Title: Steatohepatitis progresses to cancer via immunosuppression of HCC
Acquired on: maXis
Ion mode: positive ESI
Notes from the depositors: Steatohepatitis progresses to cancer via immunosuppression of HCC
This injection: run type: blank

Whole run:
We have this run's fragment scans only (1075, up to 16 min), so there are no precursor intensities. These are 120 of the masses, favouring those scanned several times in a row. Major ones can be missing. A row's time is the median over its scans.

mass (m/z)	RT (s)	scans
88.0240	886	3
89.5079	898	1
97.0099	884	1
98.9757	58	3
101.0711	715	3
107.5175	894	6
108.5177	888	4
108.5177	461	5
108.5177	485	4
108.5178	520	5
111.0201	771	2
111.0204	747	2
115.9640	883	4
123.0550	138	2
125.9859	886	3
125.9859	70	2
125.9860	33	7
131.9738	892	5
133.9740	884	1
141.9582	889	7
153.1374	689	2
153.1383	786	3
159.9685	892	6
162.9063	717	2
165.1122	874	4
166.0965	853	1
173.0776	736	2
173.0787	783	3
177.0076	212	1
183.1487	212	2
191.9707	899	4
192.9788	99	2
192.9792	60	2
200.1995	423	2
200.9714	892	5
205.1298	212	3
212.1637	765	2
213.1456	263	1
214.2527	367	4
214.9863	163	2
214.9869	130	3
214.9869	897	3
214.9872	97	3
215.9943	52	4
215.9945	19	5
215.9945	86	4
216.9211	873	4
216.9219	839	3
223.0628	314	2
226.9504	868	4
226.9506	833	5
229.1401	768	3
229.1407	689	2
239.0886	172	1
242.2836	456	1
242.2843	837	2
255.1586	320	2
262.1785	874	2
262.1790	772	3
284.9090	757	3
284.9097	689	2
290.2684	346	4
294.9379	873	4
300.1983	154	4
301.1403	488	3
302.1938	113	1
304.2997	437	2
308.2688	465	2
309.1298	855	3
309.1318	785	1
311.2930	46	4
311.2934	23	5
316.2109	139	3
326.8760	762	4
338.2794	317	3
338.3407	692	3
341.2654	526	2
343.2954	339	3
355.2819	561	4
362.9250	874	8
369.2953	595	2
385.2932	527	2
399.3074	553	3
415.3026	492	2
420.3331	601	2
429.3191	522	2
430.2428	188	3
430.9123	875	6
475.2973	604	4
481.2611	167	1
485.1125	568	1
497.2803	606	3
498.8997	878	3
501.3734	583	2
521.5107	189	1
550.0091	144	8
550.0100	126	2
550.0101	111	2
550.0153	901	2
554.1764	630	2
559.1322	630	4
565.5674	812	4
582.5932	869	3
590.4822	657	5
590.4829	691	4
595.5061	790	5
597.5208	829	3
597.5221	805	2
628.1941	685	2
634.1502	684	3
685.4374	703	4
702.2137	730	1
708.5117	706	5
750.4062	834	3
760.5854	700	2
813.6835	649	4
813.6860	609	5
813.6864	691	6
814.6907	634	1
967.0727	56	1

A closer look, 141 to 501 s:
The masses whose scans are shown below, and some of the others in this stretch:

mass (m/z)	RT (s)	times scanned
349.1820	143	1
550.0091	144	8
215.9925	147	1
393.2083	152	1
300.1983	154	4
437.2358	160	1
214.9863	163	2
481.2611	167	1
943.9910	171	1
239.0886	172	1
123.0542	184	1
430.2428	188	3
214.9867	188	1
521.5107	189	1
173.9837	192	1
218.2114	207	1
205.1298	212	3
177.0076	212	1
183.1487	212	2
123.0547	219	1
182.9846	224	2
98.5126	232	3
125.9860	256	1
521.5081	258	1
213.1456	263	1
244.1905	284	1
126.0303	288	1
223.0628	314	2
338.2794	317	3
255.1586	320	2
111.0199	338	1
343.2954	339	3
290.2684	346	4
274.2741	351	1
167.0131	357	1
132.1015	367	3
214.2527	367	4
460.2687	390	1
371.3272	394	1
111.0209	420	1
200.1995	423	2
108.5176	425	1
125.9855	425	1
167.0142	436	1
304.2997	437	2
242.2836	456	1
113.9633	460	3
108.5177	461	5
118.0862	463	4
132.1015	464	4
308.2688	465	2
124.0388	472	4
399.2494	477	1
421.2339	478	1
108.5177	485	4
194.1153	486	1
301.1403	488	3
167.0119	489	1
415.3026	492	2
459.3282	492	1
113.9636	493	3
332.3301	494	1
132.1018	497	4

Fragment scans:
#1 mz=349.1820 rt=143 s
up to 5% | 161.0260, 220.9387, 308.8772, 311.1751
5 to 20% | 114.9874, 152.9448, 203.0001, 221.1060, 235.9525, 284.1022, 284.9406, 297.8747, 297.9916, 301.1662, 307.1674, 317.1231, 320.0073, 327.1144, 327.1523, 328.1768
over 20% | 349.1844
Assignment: Best ion formula, uncertain: C14H30NaO8+. Another ion of the same compound would help confirm this.

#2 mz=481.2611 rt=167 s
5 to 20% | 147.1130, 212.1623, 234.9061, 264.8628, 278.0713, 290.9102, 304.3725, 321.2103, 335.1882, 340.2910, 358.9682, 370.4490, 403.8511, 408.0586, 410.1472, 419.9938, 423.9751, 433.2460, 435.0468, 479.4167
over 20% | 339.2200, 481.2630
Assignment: Best ion formula, uncertain: C21H38N4NaO7+. Another ion of the same compound would help confirm this. Much of the strong signal is not assigned to this ion.

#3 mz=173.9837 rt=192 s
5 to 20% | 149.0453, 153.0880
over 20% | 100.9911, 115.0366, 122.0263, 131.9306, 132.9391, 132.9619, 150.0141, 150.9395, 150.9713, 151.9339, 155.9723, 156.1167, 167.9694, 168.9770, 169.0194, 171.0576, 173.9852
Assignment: Best ion formula, uncertain: C5H4NO4S+. A better scan would help confirm this. Much of the strong signal is not assigned to this ion.

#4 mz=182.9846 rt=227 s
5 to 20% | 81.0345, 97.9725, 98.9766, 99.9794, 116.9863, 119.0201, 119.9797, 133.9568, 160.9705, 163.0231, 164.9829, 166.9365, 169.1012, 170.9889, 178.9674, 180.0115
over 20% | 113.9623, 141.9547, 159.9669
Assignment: Likely inorganic or metal-containing ion. A better scan would help confirm this.

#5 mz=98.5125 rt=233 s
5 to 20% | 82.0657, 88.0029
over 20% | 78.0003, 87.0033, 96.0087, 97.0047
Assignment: No confident formula. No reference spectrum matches.

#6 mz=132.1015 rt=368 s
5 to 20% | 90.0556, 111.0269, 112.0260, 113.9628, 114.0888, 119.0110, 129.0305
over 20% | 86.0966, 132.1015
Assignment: C6H14NO2+; most likely C6H13NO2 as [M+H]+. No structure assigned.
Chance of each structure for C6H13NO2 [M+H]+: Leucine, CC(C)CC(N)C(=O)O: 15% | Isoleucine, CCC(C)C(N)C(=O)O: 5% | none of these: 80%
Assigned peaks: m/z 132.1015 C6H14NO2+ precursor | m/z 90.0556 C3H8NO2+ (loss of C3H6) | m/z 86.0966 C5H12N+ (loss of CH2O2)

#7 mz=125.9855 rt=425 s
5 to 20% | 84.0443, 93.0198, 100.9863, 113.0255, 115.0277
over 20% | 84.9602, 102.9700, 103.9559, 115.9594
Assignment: Probably not a sample metabolite as such: calcium adduct ion, CaC3H4NO2+. A better scan would help confirm this.

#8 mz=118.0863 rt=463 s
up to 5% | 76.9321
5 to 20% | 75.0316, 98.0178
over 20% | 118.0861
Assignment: Best ion formula, uncertain: C5H12NO2+.

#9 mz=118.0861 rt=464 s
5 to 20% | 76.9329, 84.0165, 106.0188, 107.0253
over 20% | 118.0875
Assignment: Best ion formula, uncertain: C5H12NO2+.

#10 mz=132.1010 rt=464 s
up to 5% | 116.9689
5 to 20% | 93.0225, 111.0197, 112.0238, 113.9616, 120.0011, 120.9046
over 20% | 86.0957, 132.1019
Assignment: C6H14NO2+; most likely C6H13NO2 as [M+H]+. No structure assigned. Likely class: Carboxylic acids and derivatives. A better scan would help confirm this.
Chance of each structure for C6H13NO2 [M+H]+: Leucine, CC(C)CC(N)C(=O)O: 14% | Isoleucine, CCC(C)C(N)C(=O)O: 4% | none of these: 82%
Assigned peaks: m/z 132.1019 C6H14NO2+ precursor | m/z 86.0957 C5H12N+ (loss of CH2O2)

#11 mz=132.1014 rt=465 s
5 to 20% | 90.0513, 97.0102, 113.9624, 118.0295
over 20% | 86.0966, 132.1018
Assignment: C6H14NO2+; most likely C6H13NO2 as [M+H]+. No structure assigned. Likely class: Carboxylic acids and derivatives. A better scan would help confirm this.
Chance of each structure for C6H13NO2 [M+H]+: Leucine, CC(C)CC(N)C(=O)O: 32% | none of these: 68%
Assigned peaks: m/z 132.1018 C6H14NO2+ precursor | m/z 86.0966 C5H12N+ (loss of CH2O2)

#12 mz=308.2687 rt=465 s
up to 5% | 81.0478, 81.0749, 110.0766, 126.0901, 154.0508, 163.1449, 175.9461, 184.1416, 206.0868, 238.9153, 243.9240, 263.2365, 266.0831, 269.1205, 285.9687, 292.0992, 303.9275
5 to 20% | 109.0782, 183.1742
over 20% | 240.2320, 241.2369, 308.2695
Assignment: Best ion formula, uncertain: C18H34N3O+.
Chance of each structure for C18H33N3O [M+H]+: N-(3-imidazol-1-ylpropyl)dodecanamide, CCCCCCCCCCCC(=O)NCCCn1ccnc1: 38% | none of these: 62%
Assigned peaks: m/z 308.2695 C18H34N3O+ precursor | m/z 240.2320 C15H30NO+ (loss of C3H4N2) | m/z 183.1742 C12H23O+ | m/z 126.0901 C7H12NO+

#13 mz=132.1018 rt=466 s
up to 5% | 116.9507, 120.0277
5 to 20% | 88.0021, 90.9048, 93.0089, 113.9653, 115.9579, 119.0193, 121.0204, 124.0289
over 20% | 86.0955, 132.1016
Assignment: C6H14NO2+; most likely C6H13NO2 as [M+H]+. No structure assigned.

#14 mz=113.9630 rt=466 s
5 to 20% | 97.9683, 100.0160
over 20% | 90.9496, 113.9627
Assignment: Probably not a sample metabolite as such: iron adduct ion, FeC2H4NO+. A better scan would help confirm this.

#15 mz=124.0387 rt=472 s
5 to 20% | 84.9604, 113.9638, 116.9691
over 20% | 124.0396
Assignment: Best ion formula, uncertain: C6H6NO2+. A better scan would help confirm this.

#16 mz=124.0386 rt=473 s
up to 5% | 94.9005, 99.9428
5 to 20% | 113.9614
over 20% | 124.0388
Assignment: Ion formula C6H6NO2+; adduct and structure open. A better scan would help confirm this.

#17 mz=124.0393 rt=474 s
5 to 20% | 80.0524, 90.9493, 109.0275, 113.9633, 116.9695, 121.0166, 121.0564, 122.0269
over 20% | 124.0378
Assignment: Ion formula C6H6NO2+; adduct and structure open. A better scan would help confirm this.

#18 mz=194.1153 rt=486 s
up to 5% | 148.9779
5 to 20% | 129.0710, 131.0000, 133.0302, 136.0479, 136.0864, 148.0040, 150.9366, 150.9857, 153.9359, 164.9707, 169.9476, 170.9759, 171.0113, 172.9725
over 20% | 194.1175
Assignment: Best ion formula, uncertain: C11H16NO2+. A better scan would help confirm this.

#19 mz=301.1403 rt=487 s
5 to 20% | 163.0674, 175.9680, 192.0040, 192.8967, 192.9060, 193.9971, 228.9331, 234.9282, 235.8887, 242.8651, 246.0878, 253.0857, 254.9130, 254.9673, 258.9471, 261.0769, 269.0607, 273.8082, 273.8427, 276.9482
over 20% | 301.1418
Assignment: Best ion formula, uncertain: C16H22NaO4+. A better scan would help confirm this.

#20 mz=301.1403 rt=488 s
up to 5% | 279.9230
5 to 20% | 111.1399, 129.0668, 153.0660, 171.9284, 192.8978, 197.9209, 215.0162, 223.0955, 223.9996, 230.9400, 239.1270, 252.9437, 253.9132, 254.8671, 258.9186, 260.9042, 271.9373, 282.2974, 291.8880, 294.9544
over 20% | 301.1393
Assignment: Best ion formula, uncertain: C16H22NaO4+. A better scan would help confirm this.

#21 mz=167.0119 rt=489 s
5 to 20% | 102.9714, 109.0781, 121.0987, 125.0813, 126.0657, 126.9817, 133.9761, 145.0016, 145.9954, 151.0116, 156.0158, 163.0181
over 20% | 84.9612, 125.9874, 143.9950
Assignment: Likely inorganic or metal-containing ion.

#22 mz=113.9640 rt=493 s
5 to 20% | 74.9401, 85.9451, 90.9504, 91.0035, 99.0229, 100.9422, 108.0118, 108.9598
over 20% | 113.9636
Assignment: Probably not a sample metabolite as such: iron adduct ion, FeC2H4NO+. A better scan would help confirm this.

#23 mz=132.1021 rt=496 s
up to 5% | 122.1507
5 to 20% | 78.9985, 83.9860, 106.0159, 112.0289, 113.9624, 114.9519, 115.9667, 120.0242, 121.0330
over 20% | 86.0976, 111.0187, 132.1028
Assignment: [M+H]+ of C6H13NO2; a weak lead is Leucine, CC(C)CC(N)C(=O)O or something close to it. Likely class: Carboxylic acids and derivatives. A better scan would help confirm this.
Assigned peaks: m/z 132.1028 C6H14NO2+ precursor | m/z 86.0976 C5H12N+ (loss of CH2O2)

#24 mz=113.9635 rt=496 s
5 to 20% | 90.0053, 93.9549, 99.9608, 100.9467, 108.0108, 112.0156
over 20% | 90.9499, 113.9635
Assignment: Probably not a sample metabolite as such: iron adduct ion, FeC2H4NO+. A better scan would help confirm this.

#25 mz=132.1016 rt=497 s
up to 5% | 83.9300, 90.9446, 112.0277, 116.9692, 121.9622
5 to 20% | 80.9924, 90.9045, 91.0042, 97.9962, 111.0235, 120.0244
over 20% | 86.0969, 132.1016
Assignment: C6H14NO2+; most likely C6H13NO2 as [M+H]+. No structure assigned.

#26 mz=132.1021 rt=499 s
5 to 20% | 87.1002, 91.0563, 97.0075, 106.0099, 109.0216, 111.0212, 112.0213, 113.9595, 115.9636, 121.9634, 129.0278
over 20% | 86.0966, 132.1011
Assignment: Ion formula C6H14NO2+; adduct and structure open. A better scan would help confirm this.

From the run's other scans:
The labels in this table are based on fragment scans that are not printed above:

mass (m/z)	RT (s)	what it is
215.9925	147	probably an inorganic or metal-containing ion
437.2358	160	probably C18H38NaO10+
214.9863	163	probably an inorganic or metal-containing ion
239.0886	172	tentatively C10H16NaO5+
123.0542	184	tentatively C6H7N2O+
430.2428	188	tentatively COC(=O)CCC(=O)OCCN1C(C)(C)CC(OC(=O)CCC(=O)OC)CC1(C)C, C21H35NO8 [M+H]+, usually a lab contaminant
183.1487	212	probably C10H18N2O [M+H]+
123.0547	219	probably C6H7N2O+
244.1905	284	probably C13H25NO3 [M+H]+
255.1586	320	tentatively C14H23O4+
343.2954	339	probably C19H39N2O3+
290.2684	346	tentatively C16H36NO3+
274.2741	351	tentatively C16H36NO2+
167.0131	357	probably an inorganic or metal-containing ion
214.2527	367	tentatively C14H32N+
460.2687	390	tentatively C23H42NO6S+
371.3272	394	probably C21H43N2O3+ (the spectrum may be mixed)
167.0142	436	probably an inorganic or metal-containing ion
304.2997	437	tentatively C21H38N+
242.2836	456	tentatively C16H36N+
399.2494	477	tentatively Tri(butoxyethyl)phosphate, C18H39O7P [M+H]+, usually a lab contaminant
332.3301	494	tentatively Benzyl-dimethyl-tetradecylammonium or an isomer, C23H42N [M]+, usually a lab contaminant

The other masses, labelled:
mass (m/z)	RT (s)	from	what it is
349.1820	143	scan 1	tentatively C14H30NaO8+
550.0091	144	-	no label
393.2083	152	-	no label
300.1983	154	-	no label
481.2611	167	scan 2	tentatively C21H38N4NaO7+ (the spectrum may be mixed)
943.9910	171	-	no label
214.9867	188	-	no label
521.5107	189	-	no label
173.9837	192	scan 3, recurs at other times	tentatively C5H4NO4S+ (the spectrum may be mixed) (perhaps background, or a peak's tail)
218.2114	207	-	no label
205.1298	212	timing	probably [M+Na]+ of the molecule that gives 183.1487 (C10H18N2O)
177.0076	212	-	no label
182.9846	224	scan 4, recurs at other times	probably an inorganic or metal-containing ion (perhaps background, or a peak's tail)
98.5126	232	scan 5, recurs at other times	no label (perhaps background, or a peak's tail)
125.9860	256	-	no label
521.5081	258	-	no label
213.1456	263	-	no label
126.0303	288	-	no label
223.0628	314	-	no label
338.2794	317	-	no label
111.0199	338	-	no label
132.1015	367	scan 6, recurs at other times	probably C6H13NO2 [M+H]+ (perhaps background, or a peak's tail)
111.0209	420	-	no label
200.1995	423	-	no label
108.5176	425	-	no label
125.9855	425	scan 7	probably a calcium adduct ion
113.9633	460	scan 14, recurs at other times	probably an iron adduct ion (perhaps background, or a peak's tail)
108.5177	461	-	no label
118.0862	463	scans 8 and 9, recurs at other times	tentatively C5H12NO2+ (perhaps background, or a peak's tail)
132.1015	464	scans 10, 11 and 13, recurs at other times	probably C6H13NO2 [M+H]+ (perhaps background, or a peak's tail)
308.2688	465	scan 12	tentatively C18H34N3O+
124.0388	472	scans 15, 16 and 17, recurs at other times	tentatively C6H6NO2+ (perhaps background, or a peak's tail)
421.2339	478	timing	probably [M+Na]+ of the molecule that gives 399.2494 (tentatively Tri(butoxyethyl)phosphate), usually a lab contaminant
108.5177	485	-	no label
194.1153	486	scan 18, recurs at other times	tentatively C11H16NO2+ (perhaps background, or a peak's tail)
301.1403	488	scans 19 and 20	tentatively C16H22NaO4+
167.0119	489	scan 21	probably an inorganic or metal-containing ion
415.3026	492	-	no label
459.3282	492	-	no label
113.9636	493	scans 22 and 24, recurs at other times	probably an iron adduct ion (perhaps background, or a peak's tail)
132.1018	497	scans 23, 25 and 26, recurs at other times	tentatively Leucine or an isomer, C6H13NO2 [M+H]+ (perhaps background, or a peak's tail)

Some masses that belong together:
- At 212 s, 2 masses probably come from one molecule, C10H18N2O: 183.1487 [M+H]+ and 205.1298 [M+Na]+.
- At 477 s, 2 masses probably come from one molecule, tentatively Tri(butoxyethyl)phosphate (C18H39O7P), usually a lab contaminant: 399.2494 [M+H]+ and 421.2339 [M+Na]+.